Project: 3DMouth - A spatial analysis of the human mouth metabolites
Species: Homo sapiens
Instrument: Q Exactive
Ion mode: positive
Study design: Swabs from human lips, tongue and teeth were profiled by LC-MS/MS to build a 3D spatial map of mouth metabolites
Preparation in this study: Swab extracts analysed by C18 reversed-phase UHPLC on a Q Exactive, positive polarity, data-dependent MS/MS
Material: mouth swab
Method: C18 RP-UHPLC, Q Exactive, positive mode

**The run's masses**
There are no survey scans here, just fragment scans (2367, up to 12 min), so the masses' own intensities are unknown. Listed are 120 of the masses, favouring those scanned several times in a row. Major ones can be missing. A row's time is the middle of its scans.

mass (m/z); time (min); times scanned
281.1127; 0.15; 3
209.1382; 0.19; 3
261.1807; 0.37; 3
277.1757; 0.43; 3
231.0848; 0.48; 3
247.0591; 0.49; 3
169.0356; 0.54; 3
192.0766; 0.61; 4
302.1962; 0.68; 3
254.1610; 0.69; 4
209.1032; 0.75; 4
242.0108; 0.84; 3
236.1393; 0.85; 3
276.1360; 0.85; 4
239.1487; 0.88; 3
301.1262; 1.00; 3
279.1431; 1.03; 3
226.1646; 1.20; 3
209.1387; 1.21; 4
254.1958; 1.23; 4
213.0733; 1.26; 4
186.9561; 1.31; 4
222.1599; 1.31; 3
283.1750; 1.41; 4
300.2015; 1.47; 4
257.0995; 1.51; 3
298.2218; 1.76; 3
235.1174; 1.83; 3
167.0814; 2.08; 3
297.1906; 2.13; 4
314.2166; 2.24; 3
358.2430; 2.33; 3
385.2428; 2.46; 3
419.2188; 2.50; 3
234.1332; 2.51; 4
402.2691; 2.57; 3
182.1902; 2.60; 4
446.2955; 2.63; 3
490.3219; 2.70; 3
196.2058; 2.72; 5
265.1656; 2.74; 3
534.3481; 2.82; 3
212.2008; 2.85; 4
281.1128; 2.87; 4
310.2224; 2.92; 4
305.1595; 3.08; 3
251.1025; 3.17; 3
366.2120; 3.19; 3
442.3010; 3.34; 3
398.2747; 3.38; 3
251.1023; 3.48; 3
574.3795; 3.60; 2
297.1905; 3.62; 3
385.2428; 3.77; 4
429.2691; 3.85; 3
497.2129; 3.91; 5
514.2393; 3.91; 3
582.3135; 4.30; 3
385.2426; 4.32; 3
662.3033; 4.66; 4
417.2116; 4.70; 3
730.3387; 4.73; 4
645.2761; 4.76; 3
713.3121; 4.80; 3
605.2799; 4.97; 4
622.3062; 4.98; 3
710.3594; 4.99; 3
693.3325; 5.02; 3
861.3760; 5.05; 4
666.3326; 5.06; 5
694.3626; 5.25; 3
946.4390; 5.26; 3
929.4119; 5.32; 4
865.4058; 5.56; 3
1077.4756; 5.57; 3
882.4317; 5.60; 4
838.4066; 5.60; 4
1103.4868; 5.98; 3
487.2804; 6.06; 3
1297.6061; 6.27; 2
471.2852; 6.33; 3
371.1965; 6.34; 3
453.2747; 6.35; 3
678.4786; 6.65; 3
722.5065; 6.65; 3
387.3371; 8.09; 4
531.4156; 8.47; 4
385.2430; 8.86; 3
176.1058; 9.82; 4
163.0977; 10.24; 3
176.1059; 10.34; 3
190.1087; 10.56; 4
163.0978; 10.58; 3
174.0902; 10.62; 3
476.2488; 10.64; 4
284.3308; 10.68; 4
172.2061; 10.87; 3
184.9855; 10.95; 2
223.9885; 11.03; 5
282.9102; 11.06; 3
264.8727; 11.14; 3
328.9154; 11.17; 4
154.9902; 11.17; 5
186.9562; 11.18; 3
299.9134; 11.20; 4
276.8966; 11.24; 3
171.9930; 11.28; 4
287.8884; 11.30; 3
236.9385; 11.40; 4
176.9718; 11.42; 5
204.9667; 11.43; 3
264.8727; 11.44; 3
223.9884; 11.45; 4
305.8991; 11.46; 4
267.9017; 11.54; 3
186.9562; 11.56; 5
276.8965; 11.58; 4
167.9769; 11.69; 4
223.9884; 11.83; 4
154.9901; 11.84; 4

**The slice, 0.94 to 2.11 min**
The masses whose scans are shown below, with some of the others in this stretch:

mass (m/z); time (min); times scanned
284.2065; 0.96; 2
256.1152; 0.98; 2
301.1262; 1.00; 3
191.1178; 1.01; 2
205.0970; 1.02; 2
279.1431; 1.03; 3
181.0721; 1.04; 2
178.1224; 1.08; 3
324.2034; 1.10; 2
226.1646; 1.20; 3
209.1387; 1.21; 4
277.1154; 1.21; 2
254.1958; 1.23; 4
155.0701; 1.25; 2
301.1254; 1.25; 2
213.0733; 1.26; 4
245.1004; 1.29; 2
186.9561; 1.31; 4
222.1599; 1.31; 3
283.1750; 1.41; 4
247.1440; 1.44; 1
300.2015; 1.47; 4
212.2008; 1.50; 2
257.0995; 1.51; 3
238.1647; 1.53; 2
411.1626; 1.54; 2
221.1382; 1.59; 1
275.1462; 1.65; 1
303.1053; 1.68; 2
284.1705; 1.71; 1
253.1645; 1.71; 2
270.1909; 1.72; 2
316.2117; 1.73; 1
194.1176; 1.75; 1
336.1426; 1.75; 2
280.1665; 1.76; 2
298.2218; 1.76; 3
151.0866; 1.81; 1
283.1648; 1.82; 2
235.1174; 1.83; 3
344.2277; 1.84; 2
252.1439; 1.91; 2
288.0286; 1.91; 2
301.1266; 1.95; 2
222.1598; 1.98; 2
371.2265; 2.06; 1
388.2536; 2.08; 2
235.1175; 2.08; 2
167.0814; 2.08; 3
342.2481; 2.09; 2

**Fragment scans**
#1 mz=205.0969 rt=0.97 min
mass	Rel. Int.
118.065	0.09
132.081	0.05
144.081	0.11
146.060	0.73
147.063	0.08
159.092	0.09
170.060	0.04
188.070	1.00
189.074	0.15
[M+H]+, C11H12N2O2, NC(Cc1c[nH]c2ccccc12)C(=O)O, Tryptophan [level 2] The spectrum does not separate it from O=C(O)CNCc1c[nH]c2ccccc12. Class: Indoles and derivatives.
Annotated peaks:
118.065 = C8H8N+ loss of C3H5NO2
132.081 = C9H10N+ loss of C2H3NO2
144.081 = C10H10N+ loss of CH3NO2
146.060 = C9H8NO+ loss of C2H5NO
159.092 = C10H11N2+ loss of CH2O2
170.060 = C11H8NO+ loss of H2O + NH3
188.070 = C11H10NO2+ loss of NH3

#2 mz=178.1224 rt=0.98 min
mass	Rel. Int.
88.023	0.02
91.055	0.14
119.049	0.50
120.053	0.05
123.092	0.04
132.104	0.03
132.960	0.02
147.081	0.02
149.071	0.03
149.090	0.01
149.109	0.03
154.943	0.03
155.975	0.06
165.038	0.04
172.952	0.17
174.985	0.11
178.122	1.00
Composition C11H16NO+; not identified further.
Annotated peaks:
91.055 = C7H7+ loss of C4H9NO
119.049 = C8H7O+ loss of C3H9N
178.122 = C11H16NO+ (precursor)

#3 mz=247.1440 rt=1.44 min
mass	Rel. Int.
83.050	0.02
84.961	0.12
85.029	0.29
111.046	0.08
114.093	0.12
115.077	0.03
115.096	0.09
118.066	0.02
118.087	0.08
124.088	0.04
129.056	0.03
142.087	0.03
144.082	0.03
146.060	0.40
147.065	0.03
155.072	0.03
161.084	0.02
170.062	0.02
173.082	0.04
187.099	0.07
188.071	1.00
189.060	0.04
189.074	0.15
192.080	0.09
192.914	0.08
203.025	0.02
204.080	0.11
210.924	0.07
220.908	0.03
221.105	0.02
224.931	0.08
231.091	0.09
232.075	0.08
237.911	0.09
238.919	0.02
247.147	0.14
Composition C14H19N2O2+; not identified further.
Annotated peaks:
85.029 = C4H5O2+ loss of C10H14N2
111.046 = C6H7O2+ loss of C8H12N2
114.093 = C6H12NO+ loss of C8H7NO
118.087 = C5H12NO2+ loss of C9H7N
146.060 = C9H8NO+ loss of C5H11NO
188.071 = C11H10NO2+ loss of C3H9N
247.147 = C14H19N2O2+ (precursor)

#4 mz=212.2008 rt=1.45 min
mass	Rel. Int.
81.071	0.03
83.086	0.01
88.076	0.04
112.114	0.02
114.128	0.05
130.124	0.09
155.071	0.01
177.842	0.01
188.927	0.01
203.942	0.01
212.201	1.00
Likely formula C13H25NO ([M+H]+, ion C13H26NO+).
Ranked candidates for C13H25NO [M+H]+:
0.15 N-cyclohexyl-N,4-dimethylpentanamide, CC(C)CCC(=O)N(C)C1CCCCC1
0.85 other
Annotated peaks:
81.071 = C6H9+ loss of C7H17NO
83.086 = C6H11+ loss of C7H15NO
88.076 = C4H10NO+ loss of C9H16
112.114 = C7H14N+ loss of C6H12O
114.128 = C7H16N+ loss of C6H10O
130.124 = C7H16NO+ loss of C6H10
212.201 = C13H26NO+ (precursor)

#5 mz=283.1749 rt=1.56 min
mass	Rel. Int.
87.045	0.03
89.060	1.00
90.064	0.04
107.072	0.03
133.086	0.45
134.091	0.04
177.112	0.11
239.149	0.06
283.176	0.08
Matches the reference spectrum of Hexaethylene glycol. Formula C12H26O7, ion [M+H]+, structure OCCOCCOCCOCCOCCOCCO. Regioisomers cannot be ruled out by MS2. Class: Organooxygen compounds.
Annotated peaks:
87.045 = C4H7O2+
89.060 = C4H9O2+ (*CCOCCO)
177.112 = C8H17O4+ (*CCOCCOCCOCCO)
239.149 = C10H23O6+ loss of C2H4O
283.176 = C12H27O7+ (precursor)

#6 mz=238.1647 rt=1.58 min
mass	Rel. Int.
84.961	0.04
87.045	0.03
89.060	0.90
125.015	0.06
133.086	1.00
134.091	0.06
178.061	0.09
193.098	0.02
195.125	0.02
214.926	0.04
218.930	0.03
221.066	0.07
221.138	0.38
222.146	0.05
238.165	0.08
Tentatively 15-Crown-5, C1COCCOCCOCCOCCO1 (C10H20O5, [M+NH4]+). Likely class: Organooxygen compounds.
Ranked candidates:
0.59 15-Crown-5, C1COCCOCCOCCOCCO1 as [M+NH4]+
0.05 2-[2-[2-[2-(2-aminoethoxy)ethoxy]ethoxy]ethoxy]ethanol, NCCOCCOCCOCCOCCO as [M+H]+
0.36 other
Annotated peaks:
89.060 = C4H9O2+ loss of C6H15NO3
221.138 = C10H21O5+ loss of NH3
238.165 = C10H24NO5+ (precursor)

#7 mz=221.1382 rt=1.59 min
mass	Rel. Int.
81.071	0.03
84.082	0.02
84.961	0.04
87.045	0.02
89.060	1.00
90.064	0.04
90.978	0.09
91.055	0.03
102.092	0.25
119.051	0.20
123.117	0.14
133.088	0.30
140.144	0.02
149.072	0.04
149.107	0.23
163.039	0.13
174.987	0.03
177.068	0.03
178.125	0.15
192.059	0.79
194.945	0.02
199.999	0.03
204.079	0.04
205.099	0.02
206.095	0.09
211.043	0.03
Appears at about the same time as scan 6, and the two masses fit one molecule, C10H20O5, as [M+NH4]+ there and [M+H]+ here. The ion is then C10H21O5+.
Ranked candidates:
0.24 15-Crown-5, C1COCCOCCOCCOCCO1 as [M+H]+
0.14 pentaethylene glycol, OCCOCCOCCOCCOCCO as [M+H-H2O]+
0.03 1,2,5,8,11-pentaoxacyclopentadecane, C1CCOOCCOCCOCCOC1 as [M+H]+
0.59 other
Annotated peaks:
89.060 = C4H9O2+ loss of C6H12O3
119.051 = C8H7O+
123.117 = C9H15+

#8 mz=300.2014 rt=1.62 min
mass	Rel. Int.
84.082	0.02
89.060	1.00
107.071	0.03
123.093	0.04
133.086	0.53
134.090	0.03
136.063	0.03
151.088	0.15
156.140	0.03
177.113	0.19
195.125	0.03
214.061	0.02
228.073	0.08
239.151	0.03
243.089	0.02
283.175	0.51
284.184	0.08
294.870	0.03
Comes out with scan 5, and the two masses fit one molecule, C12H26O7, as [M+H]+ there and [M+NH4]+ here. [M+NH4]+ of C12H26O7: Hexaethylene glycol, OCCOCCOCCOCCOCCOCCO. Likely class: Organooxygen compounds.
Ranked candidates for C12H26O7 [M+NH4]+:
0.92 Hexaethylene glycol, OCCOCCOCCOCCOCCOCCO
0.08 other
Annotated peaks:
89.060 = C4H9O2+ (*CCOCCO)
283.175 = C12H27O7+ loss of NH3

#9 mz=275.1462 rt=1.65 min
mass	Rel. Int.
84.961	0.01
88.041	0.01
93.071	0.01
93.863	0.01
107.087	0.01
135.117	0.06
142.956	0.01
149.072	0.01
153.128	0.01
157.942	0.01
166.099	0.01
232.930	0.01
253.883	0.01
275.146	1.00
Likely formula C11H24O6 ([M+Na]+, ion C11H24NaO6+). Likely class: Organooxygen compounds. This ion alone may not settle the call.
Annotated peaks:
93.071 = C7H9+
107.087 = C8H11+
135.117 = C10H15+
153.128 = C10H17O+
275.146 = C11H24NaO6+ (precursor)

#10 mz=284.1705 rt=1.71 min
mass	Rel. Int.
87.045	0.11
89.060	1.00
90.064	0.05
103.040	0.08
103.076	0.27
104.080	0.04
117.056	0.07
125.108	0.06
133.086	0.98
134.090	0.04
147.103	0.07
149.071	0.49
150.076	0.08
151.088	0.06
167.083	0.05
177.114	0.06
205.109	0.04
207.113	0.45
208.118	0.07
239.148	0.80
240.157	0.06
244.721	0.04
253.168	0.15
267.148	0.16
Likely formula C11H22O7 ([M+NH4]+, ion C11H26NO7+).
Ranked candidates for C11H22O7 [M+NH4]+:
0.18 O=COCCOCCOCCOCCOCCO (in silico)
0.82 other
Annotated peaks:
87.045 = C4H7O2+
89.060 = C4H9O2+ loss of C7H17NO5
103.040 = C4H7O3+
103.076 = C5H11O2+ loss of C6H15NO5
117.056 = C5H9O3+
147.103 = C7H15O3+ loss of C4H11NO4
177.114 = C8H17O4+ loss of C3H9NO3
205.109 = C9H17O5+
239.148 = C10H23O6+ loss of CH3NO

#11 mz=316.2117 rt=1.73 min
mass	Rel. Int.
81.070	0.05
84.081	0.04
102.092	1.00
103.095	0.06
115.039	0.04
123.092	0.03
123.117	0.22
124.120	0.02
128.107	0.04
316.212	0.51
Likely formula C16H29NO5 ([M+H]+, ion C16H30NO5+). Likely class: Fatty Acyls.
Ranked candidates for C16H29NO5 [M+H]+:
0.11 COC(=O)CCC(=O)OCCN1C(C)(C)CC(O)CC1(C)C
0.03 CC1(C)CC(OC(=O)CCCC(=O)O)CC(C)(C)N1CCO (in silico)
0.03 COC(=O)CCC(=O)OC1CC(C)(C)N(CCO)C(C)(C)C1 (in silico)
0.83 other
Annotated peaks:
81.070 = C6H9+
84.081 = C5H10N+
102.092 = C5H12NO+
115.039 = C5H7O3+
123.117 = C9H15+ loss of C7H15NO5
128.107 = C7H14NO+ loss of C9H16O4
316.212 = C16H30NO5+ (precursor)

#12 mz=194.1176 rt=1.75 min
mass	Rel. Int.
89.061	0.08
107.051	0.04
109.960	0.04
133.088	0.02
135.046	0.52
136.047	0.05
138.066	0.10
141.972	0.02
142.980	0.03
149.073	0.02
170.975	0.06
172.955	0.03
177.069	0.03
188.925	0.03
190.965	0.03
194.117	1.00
Composition C11H16NO2+; not identified further.
Annotated peaks:
107.051 = C7H7O+ loss of C4H9NO
135.046 = C8H7O2+ loss of C3H9N
194.117 = C11H16NO2+ (precursor)

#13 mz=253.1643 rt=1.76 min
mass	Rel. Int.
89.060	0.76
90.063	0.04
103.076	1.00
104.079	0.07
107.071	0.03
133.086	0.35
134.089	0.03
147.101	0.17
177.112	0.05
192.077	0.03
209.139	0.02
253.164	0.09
Elutes with scan 9, and together they fit one molecule, C11H24O6, as [M+Na]+ there and [M+H]+ here. That would make the ion C11H25O6+.
Annotated peaks:
89.060 = C4H9O2+ loss of C7H16O4
103.076 = C5H11O2+ loss of C6H14O4
147.101 = C7H15O3+ loss of C4H10O3
177.112 = C8H17O4+ loss of C3H8O2
253.164 = C11H25O6+ (precursor)

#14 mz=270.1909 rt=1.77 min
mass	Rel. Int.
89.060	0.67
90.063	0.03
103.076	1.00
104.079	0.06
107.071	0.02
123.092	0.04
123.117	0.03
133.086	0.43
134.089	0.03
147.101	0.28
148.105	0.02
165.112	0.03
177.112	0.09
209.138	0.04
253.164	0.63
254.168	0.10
Appears at about the same time as scan 9, and the two masses fit one molecule, C11H24O6, as [M+Na]+ there and [M+NH4]+ here. [M+NH4]+ of C11H24O6: 2,5,8,11,14-Pentaoxahexadecan-16-ol, COCCOCCOCCOCCOCCO. Likely class: Organooxygen compounds.
Ranked candidates for C11H24O6 [M+NH4]+:
0.95 2,5,8,11,14-Pentaoxahexadecan-16-ol, COCCOCCOCCOCCOCCO
0.05 other
Annotated peaks:
89.060 = C4H9O2+
103.076 = C5H11O2+ (*CCOCCOC)
147.101 = C7H15O3+ (*CCOCCOCCOC)
177.112 = C8H17O4+
253.164 = C11H25O6+ loss of NH3

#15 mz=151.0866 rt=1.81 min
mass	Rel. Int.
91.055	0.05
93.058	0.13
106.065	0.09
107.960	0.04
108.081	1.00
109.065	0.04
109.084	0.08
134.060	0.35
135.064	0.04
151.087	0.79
Composition C8H11N2O+; not identified further. Likely class: Benzene and substituted derivatives.
Annotated peaks:
91.055 = C7H7+ loss of CH4N2O
106.065 = C7H8N+ loss of CH3NO
108.081 = C7H10N+ loss of HNCO
134.060 = C8H8NO+ loss of NH3
151.087 = C8H11N2O+ (precursor)

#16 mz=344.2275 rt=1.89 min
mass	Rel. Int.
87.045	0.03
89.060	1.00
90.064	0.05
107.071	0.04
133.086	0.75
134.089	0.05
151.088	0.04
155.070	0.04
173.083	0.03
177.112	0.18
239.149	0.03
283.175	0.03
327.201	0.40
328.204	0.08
[M+NH4]+ of C14H30O8: heptaethylene glycol, OCCOCCOCCOCCOCCOCCOCCO. Likely class: Organooxygen compounds.
Ranked candidates for C14H30O8 [M+NH4]+:
0.96 heptaethylene glycol, OCCOCCOCCOCCOCCOCCOCCO
0.04 other
Annotated peaks:
89.060 = C4H9O2+ (*CCOCCO)
177.112 = C8H17O4+ (*CCOCCOCCOCCO)
327.201 = C14H31O8+ loss of NH3

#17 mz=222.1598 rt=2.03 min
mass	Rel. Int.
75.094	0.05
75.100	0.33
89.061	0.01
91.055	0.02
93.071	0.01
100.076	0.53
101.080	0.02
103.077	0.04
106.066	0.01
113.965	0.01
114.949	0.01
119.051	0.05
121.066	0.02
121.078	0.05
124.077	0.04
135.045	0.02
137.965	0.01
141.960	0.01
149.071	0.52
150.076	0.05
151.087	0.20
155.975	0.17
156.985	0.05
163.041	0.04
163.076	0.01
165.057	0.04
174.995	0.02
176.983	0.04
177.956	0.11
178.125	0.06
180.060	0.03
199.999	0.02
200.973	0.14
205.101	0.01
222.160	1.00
Likely formula C12H19N3O ([M+H]+, ion C12H20N3O+). Likely class: Benzene and substituted derivatives.
Ranked candidates for C12H19N3O [M+H]+:
0.12 3-(3-amino-4-methylphenyl)-1,1-diethylurea, CCN(CC)C(=O)Nc1ccc(C)c(N)c1
0.11 3-(3-amino-2-methylphenyl)-1,1-diethylurea, CCN(CC)C(=O)Nc1cccc(N)c1C
0.08 3-(5-amino-2-methylphenyl)-1,1-diethylurea, CCN(CC)C(=O)Nc1cc(N)ccc1C
0.69 other
Annotated peaks:
100.076 = C5H10NO+ loss of C7H10N2
119.051 = C8H7O+ loss of C4H13N3
121.078 = C7H9N2+ loss of C5H11NO
124.077 = C7H10NO+ loss of C5H10N2
149.071 = C8H9N2O+ loss of C4H11N
151.087 = C8H11N2O+ loss of C4H9N
222.160 = C12H20N3O+ (precursor)

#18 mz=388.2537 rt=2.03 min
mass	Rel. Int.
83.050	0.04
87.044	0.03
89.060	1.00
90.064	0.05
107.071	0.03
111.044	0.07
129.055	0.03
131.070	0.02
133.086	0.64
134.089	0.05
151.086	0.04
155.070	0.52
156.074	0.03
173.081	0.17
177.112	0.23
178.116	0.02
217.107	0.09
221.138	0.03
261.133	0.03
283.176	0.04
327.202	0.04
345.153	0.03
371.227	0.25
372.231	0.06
Tentatively Octaethylene glycol, OCCOCCOCCOCCOCCOCCOCCOCCO (C16H34O9, [M+NH4]+). Likely class: Organooxygen compounds.
Ranked candidates for C16H34O9 [M+NH4]+:
0.54 Octaethylene glycol, OCCOCCOCCOCCOCCOCCOCCOCCO
0.46 other
Annotated peaks:
89.060 = C4H9O2+
111.044 = C6H7O2+
177.112 = C8H17O4+
371.227 = C16H35O9+ loss of NH3

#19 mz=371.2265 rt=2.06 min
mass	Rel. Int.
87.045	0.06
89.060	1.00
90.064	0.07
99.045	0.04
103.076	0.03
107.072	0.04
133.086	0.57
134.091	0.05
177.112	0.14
Comes out with scan 18, and together they fit one molecule, C16H34O9, as [M+NH4]+ there and [M+H]+ here. The ion is then C16H35O9+.
Annotated peaks:
87.045 = C4H7O2+
89.060 = C4H9O2+
99.045 = C5H7O2+
107.072 = C4H11O3+
177.112 = C8H17O4+ loss of C8H18O5

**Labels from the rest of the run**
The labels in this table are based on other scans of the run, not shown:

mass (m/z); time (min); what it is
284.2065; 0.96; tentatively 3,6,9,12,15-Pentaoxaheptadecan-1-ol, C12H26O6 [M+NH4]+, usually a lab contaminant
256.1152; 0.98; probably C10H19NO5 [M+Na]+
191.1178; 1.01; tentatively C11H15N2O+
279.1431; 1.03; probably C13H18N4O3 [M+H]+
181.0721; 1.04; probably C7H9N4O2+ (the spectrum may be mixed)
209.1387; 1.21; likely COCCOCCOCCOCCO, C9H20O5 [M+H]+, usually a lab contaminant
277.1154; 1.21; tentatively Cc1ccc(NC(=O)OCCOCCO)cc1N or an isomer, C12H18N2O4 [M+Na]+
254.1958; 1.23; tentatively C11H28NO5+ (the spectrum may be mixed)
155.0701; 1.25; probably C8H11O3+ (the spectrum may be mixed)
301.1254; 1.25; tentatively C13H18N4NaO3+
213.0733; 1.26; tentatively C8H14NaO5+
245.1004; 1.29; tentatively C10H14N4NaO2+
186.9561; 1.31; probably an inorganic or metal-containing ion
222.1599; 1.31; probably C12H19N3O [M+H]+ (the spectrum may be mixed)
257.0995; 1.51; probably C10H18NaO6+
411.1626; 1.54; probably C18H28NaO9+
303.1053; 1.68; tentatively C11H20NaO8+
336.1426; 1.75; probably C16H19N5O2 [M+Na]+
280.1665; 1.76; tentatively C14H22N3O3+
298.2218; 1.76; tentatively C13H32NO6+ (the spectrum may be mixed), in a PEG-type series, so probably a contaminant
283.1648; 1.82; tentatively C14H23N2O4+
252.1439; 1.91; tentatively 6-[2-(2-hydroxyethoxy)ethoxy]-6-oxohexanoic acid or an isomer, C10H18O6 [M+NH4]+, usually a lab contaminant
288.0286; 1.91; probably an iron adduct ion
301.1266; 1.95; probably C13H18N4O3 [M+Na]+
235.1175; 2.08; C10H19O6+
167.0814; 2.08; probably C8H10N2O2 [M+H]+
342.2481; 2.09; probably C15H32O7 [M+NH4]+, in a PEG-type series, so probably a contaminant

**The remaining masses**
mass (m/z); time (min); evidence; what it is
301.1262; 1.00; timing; probably [M+Na]+ of the molecule that gives 279.1431 (C13H18N4O3)
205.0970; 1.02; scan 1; putatively Tryptophan or an isomer, C11H12N2O2 [M+H]+
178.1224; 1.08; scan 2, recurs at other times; C11H16NO+ (perhaps background, or a peak's tail)
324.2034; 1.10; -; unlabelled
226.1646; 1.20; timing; probably [M+NH4]+ of the molecule that gives 209.1387 (likely COCCOCCOCCOCCO), usually a lab contaminant
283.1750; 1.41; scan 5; putatively Hexaethylene glycol, C12H26O7 [M+H]+, usually a lab contaminant
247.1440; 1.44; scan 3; C14H19N2O2+
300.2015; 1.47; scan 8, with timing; probably [M+NH4]+ of the molecule that gives 283.1750 (putatively Hexaethylene glycol), usually a lab contaminant
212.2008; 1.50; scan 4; probably C13H25NO [M+H]+
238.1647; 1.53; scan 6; tentatively 15-Crown-5, C10H20O5 [M+NH4]+, usually a lab contaminant
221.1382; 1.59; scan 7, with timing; probably [M+H]+ of the molecule that gives 238.1647 (tentatively 15-Crown-5), usually a lab contaminant
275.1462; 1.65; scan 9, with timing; probably [M+Na]+ of the molecule that gives 270.1909 (2,5,8,11,14-Pentaoxahexadecan-16-ol), usually a lab contaminant
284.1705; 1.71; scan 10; probably C11H22O7 [M+NH4]+
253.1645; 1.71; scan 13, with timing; probably [M+H]+ of the molecule that gives 270.1909 (2,5,8,11,14-Pentaoxahexadecan-16-ol), usually a lab contaminant
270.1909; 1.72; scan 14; 2,5,8,11,14-Pentaoxahexadecan-16-ol, C11H24O6 [M+NH4]+, usually a lab contaminant
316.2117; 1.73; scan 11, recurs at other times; probably C16H29NO5 [M+H]+ (perhaps background, or a peak's tail)
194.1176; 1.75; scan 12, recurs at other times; C11H16NO2+ (perhaps background, or a peak's tail)
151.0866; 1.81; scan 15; C8H11N2O+
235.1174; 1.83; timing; probably [M+H]+ of the molecule that gives 252.1439 (C10H18O6), usually a lab contaminant
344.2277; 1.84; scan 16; heptaethylene glycol, C14H30O8 [M+NH4]+, usually a lab contaminant
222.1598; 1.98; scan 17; probably C12H19N3O [M+H]+
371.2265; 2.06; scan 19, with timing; probably [M+H]+ of the molecule that gives 388.2536 (tentatively Octaethylene glycol), usually a lab contaminant
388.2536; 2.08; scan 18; tentatively Octaethylene glycol, C16H34O9 [M+NH4]+, usually a lab contaminant

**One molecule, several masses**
- At 1.03 min, 2 masses probably come from one molecule, C13H18N4O3: 279.1431 [M+H]+ and 301.1262 [M+Na]+.
- At 1.21 min, 2 masses probably come from one molecule, likely COCCOCCOCCOCCO (C9H20O5), usually a lab contaminant: 209.1387 [M+H]+ and 226.1646 [M+NH4]+.
- At 1.41 min, 2 masses probably come from one molecule, putatively Hexaethylene glycol (C12H26O7), usually a lab contaminant: 283.1750 [M+H]+ and 300.2015 [M+NH4]+.
- At 1.53 min, 2 masses probably come from one molecule, tentatively 15-Crown-5 (C10H20O5), usually a lab contaminant: 238.1647 [M+NH4]+ and 221.1382 [M+H]+.
- At 1.72 min, 3 masses probably come from one molecule, 2,5,8,11,14-Pentaoxahexadecan-16-ol (C11H24O6), usually a lab contaminant: 270.1909 [M+NH4]+, 253.1645 [M+H]+ and 275.1462 [M+Na]+.
- At 1.91 min, 2 masses probably come from one molecule, tentatively 6-[2-(2-hydroxyethoxy)ethoxy]-6-oxohexanoic acid or an isomer (C10H18O6), usually a lab contaminant: 252.1439 [M+NH4]+ and 235.1174 [M+H]+.
- At 2.08 min, 2 masses probably come from one molecule, tentatively Octaethylene glycol (C16H34O9), usually a lab contaminant: 388.2536 [M+NH4]+ and 371.2265 [M+H]+.